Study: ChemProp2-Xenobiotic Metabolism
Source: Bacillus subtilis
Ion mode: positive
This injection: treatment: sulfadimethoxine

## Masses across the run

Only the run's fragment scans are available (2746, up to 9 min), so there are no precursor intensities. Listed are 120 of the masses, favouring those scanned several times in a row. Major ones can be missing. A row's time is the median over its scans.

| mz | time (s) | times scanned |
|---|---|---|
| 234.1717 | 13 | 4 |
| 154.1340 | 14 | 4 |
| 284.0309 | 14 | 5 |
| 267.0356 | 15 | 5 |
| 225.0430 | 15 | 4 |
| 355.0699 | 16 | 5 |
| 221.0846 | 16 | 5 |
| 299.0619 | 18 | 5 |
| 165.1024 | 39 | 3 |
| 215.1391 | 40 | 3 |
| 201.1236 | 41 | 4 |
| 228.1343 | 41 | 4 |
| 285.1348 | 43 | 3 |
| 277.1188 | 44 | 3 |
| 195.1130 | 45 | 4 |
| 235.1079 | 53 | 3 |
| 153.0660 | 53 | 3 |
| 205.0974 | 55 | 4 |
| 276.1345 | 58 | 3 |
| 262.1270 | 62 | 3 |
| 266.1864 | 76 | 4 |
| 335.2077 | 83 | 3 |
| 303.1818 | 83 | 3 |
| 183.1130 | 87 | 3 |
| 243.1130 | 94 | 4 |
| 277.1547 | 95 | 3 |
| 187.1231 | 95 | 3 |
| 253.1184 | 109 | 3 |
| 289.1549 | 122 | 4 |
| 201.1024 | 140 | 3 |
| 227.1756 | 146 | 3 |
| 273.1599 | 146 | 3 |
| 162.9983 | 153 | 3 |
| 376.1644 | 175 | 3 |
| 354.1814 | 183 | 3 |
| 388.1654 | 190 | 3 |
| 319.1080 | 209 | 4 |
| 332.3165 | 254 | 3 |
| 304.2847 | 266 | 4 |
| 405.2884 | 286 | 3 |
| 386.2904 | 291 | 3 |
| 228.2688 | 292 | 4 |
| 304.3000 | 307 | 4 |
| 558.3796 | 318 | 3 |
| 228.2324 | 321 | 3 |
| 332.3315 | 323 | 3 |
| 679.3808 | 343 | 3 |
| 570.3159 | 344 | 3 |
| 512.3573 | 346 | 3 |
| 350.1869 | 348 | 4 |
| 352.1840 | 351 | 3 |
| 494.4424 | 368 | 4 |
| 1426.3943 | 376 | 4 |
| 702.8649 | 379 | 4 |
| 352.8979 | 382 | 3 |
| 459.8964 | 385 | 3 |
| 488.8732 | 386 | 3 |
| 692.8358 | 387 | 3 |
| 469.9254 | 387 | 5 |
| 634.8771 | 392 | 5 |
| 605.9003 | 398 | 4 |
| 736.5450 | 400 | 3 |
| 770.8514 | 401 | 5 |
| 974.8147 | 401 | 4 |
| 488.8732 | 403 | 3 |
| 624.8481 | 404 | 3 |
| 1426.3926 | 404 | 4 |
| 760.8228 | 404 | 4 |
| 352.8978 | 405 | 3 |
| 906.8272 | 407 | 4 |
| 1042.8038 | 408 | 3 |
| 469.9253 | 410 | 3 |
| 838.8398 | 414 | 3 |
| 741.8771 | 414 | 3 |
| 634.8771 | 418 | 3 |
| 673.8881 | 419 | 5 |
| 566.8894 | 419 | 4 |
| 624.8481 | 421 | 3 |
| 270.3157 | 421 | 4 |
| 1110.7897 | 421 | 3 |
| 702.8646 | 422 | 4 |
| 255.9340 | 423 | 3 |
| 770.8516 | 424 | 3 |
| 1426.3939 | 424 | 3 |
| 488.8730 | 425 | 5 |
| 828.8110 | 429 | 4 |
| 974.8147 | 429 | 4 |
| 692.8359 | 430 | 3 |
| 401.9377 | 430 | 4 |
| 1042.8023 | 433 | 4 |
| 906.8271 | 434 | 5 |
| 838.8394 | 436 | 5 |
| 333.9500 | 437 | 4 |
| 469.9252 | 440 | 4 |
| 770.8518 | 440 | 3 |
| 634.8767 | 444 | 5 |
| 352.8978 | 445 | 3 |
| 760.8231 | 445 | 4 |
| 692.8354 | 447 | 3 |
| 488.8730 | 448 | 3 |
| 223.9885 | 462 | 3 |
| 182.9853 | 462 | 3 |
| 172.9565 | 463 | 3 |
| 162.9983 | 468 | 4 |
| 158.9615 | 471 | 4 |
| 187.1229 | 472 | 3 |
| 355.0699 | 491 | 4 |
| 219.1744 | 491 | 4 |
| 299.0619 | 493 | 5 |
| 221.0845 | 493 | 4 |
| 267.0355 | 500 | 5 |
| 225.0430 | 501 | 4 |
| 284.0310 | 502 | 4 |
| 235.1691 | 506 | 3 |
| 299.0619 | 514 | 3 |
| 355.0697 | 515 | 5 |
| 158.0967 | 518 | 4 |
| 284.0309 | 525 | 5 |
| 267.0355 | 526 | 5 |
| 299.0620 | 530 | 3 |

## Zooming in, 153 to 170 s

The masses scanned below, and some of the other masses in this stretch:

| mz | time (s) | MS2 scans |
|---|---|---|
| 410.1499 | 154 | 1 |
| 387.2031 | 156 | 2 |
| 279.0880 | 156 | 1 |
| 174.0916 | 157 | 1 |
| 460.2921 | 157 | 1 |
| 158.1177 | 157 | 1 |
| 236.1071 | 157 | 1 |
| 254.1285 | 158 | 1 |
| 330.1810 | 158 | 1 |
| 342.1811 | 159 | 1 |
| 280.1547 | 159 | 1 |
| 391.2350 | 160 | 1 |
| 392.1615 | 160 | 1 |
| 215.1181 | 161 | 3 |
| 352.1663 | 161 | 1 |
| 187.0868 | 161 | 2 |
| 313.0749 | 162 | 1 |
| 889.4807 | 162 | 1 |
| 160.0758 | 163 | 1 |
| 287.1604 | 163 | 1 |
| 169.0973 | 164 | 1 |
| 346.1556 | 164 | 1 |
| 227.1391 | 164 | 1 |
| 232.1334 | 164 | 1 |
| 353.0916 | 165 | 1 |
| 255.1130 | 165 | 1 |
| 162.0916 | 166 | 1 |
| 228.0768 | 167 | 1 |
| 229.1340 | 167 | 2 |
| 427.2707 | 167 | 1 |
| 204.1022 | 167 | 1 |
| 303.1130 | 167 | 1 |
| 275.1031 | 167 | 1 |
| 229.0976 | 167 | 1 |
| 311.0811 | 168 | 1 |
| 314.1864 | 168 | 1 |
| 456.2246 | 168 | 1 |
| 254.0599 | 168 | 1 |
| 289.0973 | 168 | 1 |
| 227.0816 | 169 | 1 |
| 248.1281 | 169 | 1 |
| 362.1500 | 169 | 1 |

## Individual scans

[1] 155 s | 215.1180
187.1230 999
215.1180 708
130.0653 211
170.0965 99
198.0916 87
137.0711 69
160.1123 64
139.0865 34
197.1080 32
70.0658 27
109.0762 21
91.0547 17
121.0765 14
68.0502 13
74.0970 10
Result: Assigned ions: 198.0916 C13H12NO+, 187.1230 C12H15N2+, 170.0965 C12H12N+, 160.1123 C11H14N+, 137.0711 C7H9N2O+, 130.0653 C9H8N+. The ion is C13H15N2O+. (p = 0.99)

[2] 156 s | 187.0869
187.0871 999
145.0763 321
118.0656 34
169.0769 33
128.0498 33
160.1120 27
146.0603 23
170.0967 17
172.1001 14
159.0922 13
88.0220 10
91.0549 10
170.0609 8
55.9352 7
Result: Assigned ions: 169.0769 C11H9N2+, 145.0763 C9H9N2+, 128.0498 C9H6N+, 118.0656 C8H8N+. Likely formula C11H10N2O ([M+H]+, ion C11H11N2O+). (p = 0.97)

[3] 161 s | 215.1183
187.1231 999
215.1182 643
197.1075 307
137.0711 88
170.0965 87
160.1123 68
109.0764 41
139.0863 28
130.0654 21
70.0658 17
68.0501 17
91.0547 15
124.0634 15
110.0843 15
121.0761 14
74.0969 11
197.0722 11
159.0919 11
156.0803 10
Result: Assigned ions: 197.1075 C13H13N2+, 187.1231 C12H15N2+. The ion is C13H15N2O+. (p = 0.99)

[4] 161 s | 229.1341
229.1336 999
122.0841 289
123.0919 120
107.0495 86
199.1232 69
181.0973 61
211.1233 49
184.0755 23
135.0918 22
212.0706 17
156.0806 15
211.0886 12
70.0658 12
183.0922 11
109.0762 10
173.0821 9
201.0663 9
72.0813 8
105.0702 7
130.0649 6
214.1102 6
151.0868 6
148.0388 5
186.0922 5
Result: Fragments: 211.1233 C14H15N2+, 199.1232 C13H15N2+, 123.0919 C7H11N2+, 107.0495 C7H7O+. Likely formula C14H16N2O ([M+H]+, ion C14H17N2O+). (p = 0.93).
Structure candidates for C14H16N2O [M+H]+, most likely first: 12% 2-(3,6-dimethylpyrazin-2-yl)-1-phenylethanol, Cc1cnc(C)c(CC(O)c2ccccc2)n1; 88% not listed

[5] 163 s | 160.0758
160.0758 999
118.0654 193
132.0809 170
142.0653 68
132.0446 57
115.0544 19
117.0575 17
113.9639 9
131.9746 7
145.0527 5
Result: Fragments: 142.0653 C10H8N+, 132.0809 C9H10N+, 132.0446 C8H6NO+, 118.0654 C8H8N+, 115.0544 C9H7+. The ion is C10H10NO+. (p = 1.00)

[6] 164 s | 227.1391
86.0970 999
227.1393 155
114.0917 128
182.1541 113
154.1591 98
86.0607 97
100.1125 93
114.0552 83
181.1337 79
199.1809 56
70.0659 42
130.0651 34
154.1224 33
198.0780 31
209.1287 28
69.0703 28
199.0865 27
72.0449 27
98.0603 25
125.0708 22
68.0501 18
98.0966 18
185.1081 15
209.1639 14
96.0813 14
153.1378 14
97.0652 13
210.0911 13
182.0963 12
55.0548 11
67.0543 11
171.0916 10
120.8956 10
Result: Likely formula C11H18N2O3 ([M+H]+, ion C11H19N2O3+). (p = 0.84). Likely class: Carboxylic acids and derivatives.
Structure candidates for C11H18N2O3 [M+H]+, most likely first: 15% cyclo(L-Leu-L-4-Hyp), CC(C)CC1NC(=O)C2CC(O)CN2C1=O; 11% CC(C)CC1NC(=O)C2C(O)CCN2C1=O; 6% CCC(C)C1NC(=O)C2CC(O)CN2C1=O; 4% CCC(C)C1NC(=O)C2C(O)CCN2C1=O; 3% CC(C)CC1N=C(O)C2CCC(O)N2C1=O; 61% not listed

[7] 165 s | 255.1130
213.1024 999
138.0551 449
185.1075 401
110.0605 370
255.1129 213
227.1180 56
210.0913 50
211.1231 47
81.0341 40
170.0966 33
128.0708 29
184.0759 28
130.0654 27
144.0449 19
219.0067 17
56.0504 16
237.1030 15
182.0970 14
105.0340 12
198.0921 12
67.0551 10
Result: Fragment formulas: 213.1024 C13H13N2O+, 185.1075 C12H13N2+, 138.0551 C7H8NO2+. The ion is C15H15N2O2+. (p = 0.99).
Structure candidates for C15H14N2O2 [M+H]+, most likely first: 25% 3-[2-(1H-indol-3-yl)-2-oxoethylidene]piperidin-2-one, O=C1NCCCC1=CC(=O)c1c[nH]c2ccccc12; 75% not listed

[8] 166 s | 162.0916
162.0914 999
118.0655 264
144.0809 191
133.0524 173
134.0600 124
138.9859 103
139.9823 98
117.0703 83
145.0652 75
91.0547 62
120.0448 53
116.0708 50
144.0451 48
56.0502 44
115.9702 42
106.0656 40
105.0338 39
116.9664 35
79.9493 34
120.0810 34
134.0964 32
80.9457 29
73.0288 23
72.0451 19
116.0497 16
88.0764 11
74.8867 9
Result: Assigned product ions: 144.0809 C10H10N+, 134.0600 C8H8NO+, 118.0655 C8H8N+. The ion is C10H12NO+. (p = 1.00)

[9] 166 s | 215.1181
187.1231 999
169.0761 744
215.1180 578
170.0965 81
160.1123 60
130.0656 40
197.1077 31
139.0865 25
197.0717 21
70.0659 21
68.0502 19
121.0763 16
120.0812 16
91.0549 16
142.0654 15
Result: Peaks explained: 187.1231 C12H15N2+, 170.0965 C12H12N+, 169.0761 C11H9N2+, 160.1123 C11H14N+. The ion is C13H15N2O+. (p = 0.98)

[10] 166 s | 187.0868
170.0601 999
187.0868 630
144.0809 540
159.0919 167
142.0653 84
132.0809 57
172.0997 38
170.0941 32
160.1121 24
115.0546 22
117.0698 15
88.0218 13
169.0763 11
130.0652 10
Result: Peaks explained: 170.0601 C11H8NO+, 144.0809 C10H10N+. The ion is C11H11N2O+. (p = 1.00)

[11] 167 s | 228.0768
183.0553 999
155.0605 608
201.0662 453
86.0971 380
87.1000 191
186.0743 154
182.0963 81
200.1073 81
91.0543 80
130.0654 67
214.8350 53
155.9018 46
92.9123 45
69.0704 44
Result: Fragments: 201.0662 C11H9N2O2+, 183.0553 C11H7N2O+, 155.0605 C10H7N2+, 130.0654 C9H8N+, 91.0543 C7H7+. Likely formula C12H9N3O2 ([M+H]+, ion C12H10N3O2+). (p = 0.90).
Structure candidates for C12H9N3O2 [M+H]+, most likely first: 19% 3-amino-4-(1H-indol-3-yl)-1H-pyrrole-2,5-dione, NC1=C(c2c[nH]c3ccccc23)C(=O)NC1=O; 13% 1-oxo-2,9-dihydropyrido[3,4-b]indole-3-carboxamide, NC(=O)c1cc2c([nH]c3ccccc32)c(=O)[nH]1; 4% NC(=O)c1nccc2c1[nH]c1ccc(O)cc12 (in silico); 4% NC(=O)c1nccc2c1[nH]c1c(O)cccc12 (in silico); 60% not listed

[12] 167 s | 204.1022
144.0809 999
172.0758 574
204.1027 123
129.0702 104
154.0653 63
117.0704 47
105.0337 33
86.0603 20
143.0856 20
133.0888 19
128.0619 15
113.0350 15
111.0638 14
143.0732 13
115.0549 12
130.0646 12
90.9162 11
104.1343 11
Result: Assigned ions: 172.0758 C11H10NO+, 154.0653 C11H8N+, 144.0809 C10H10N+, 129.0702 C10H9+, 117.0704 C9H9+. The ion is C12H14NO2+. (p = 1.00)

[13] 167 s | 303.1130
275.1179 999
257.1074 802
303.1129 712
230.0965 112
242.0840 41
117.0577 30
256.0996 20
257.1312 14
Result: Assigned ions: 275.1179 C18H15N2O+, 257.1074 C18H13N2+, 230.0965 C17H12N+. Likely formula C19H14N2O2 ([M+H]+, ion C19H15N2O2+). (p = 1.00). Likely class: Harmala alkaloids.
Structure candidates for C19H14N2O2 [M+H]+, most likely first: 34% 1-(2-methylphenyl)-9H-pyrido[3,4-b]indole-3-carboxylic acid, Cc1ccccc1-c1nc(C(=O)O)cc2c1[nH]c1ccccc12; 18% 1-(3-methylphenyl)-9H-pyrido[3,4-b]indole-3-carboxylic acid, Cc1cccc(-c2nc(C(=O)O)cc3c2[nH]c2ccccc23)c1; 15% 1-(4-methylphenyl)-9H-pyrido[3,4-b]indole-3-carboxylic acid, Cc1ccc(-c2nc(C(=O)O)cc3c2[nH]c2ccccc23)cc1; 5% 1-benzyl-9H-pyrido[3,4-b]indole-3-carboxylic acid, O=C(O)c1cc2c([nH]c3ccccc32)c(Cc2ccccc2)n1; 3% 6-methyl-4-phenyl-9H-pyrido[3,4-b]indole-3-carboxylic acid, Cc1ccc2[nH]c3cnc(C(=O)O)c(-c4ccccc4)c3c2c1; 25% not listed

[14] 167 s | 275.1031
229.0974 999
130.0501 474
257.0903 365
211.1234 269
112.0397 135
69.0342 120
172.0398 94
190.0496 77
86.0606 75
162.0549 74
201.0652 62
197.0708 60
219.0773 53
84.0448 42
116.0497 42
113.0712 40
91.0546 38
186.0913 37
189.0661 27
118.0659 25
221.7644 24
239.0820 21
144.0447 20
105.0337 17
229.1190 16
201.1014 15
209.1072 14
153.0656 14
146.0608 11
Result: Fragment formulas: 229.0974 C13H13N2O2+, 130.0501 C5H8NO3+, 112.0397 C5H6NO2+. Likely formula C14H14N2O4 ([M+H]+, ion C14H15N2O4+). (p = 0.97)

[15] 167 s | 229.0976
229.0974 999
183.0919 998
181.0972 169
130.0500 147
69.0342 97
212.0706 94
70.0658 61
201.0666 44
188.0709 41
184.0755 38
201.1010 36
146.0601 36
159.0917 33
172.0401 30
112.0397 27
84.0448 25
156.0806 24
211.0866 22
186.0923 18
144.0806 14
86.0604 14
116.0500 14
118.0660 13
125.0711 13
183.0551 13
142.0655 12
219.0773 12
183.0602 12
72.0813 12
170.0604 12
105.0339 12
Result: Assigned ions: 183.0919 C12H11N2+, 69.0342 C4H5O+. The ion is C13H13N2O2+. (p = 1.00)

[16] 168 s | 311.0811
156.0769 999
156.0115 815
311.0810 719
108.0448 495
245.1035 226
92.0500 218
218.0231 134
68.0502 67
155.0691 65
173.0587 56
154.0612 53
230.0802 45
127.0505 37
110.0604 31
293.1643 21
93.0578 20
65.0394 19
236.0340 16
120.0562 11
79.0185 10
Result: Assigned ions: 245.1035 C12H13N4O2+, 156.0769 C6H10N3O2+, 156.0115 C6H6NO2S+, 108.0448 C6H6NO+. [M+H]+, C12H14N4O4S, COc1cc(NS(=O)(=O)c2ccc(N)cc2)nc(OC)n1, Sulfadimethoxine [level 2] Could also be Sulfadoxine (COc1ncnc(NS(=O)(=O)c2ccc(N)cc2)c1OC). Belongs to Benzenoids / Benzene and substituted derivatives.

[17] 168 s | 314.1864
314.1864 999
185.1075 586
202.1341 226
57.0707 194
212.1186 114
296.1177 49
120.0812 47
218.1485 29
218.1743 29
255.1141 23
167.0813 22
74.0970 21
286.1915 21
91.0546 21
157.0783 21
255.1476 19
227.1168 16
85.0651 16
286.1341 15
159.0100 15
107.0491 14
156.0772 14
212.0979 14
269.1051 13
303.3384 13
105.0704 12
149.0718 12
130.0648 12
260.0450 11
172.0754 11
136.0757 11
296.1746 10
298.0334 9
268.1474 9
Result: Fragment formulas: 202.1341 C12H16N3+, 185.1075 C12H13N2+, 57.0707 C4H9+. The ion is C18H24N3O2+. (p = 0.99)

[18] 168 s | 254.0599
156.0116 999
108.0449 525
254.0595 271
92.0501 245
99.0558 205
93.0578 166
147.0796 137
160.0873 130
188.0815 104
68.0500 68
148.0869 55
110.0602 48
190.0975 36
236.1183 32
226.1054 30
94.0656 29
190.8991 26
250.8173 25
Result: Assigned ions: 156.0116 C6H6NO2S+, 108.0449 C6H6NO+, 99.0558 C4H7N2O+, 92.0501 C6H6N+. Likely formula C10H11N3O3S ([M+H]+, ion C10H12N3O3S+). (p = 1.00) Likely class: Benzene and substituted derivatives.

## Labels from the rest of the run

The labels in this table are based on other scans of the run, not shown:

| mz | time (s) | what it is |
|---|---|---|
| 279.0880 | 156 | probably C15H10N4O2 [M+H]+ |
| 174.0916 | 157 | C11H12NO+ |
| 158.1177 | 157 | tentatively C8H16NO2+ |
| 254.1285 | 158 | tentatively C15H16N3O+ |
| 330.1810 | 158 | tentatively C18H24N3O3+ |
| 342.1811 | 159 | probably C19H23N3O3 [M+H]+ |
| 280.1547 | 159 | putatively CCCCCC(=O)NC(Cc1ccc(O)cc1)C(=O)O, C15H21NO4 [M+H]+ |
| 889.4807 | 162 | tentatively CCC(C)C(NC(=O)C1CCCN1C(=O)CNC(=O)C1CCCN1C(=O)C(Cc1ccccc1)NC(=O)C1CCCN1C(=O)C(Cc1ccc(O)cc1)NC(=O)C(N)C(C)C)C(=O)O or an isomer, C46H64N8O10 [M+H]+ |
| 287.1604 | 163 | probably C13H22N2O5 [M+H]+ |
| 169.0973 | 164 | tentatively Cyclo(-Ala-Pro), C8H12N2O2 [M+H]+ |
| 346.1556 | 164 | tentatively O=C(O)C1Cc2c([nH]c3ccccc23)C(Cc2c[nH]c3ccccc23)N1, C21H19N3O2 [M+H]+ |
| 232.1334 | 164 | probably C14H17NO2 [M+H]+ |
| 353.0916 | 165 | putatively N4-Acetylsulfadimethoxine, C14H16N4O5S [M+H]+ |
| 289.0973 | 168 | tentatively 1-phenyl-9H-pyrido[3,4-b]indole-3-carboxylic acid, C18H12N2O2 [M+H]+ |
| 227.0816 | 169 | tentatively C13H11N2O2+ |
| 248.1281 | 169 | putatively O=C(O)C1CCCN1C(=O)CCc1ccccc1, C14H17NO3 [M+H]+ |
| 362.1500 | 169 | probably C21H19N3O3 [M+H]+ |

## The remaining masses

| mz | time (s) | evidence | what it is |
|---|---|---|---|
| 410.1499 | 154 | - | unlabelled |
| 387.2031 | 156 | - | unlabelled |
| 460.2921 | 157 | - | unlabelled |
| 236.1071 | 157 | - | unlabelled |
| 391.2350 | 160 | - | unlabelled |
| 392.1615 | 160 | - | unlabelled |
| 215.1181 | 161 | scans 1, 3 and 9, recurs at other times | C13H15N2O+ (perhaps background, or a peak's tail) |
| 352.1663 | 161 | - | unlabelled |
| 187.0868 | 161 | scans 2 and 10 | probably C11H10N2O [M+H]+ |
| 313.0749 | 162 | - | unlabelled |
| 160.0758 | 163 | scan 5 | C10H10NO+ |
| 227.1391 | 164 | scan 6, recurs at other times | probably C11H18N2O3 [M+H]+ (perhaps background, or a peak's tail) |
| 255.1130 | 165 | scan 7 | C15H15N2O2+ |
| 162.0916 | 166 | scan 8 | C10H12NO+ |
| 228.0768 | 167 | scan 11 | probably C12H9N3O2 [M+H]+ |
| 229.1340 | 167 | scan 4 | probably C14H16N2O [M+H]+ |
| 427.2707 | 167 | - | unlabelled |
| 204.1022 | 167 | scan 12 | C12H14NO2+ |
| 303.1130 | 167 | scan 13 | probably C19H14N2O2 [M+H]+ |
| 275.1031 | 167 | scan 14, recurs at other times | probably C14H14N2O4 [M+H]+ (perhaps background, or a peak's tail) |
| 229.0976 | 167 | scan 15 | C13H13N2O2+ |
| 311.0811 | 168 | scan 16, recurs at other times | putatively Sulfadimethoxine or an isomer, C12H14N4O4S [M+H]+, often an added standard (perhaps background, or a peak's tail) |
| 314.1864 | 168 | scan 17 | C18H24N3O2+ |
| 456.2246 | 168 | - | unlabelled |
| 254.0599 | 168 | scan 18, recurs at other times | probably C10H11N3O3S [M+H]+ (perhaps background, or a peak's tail) |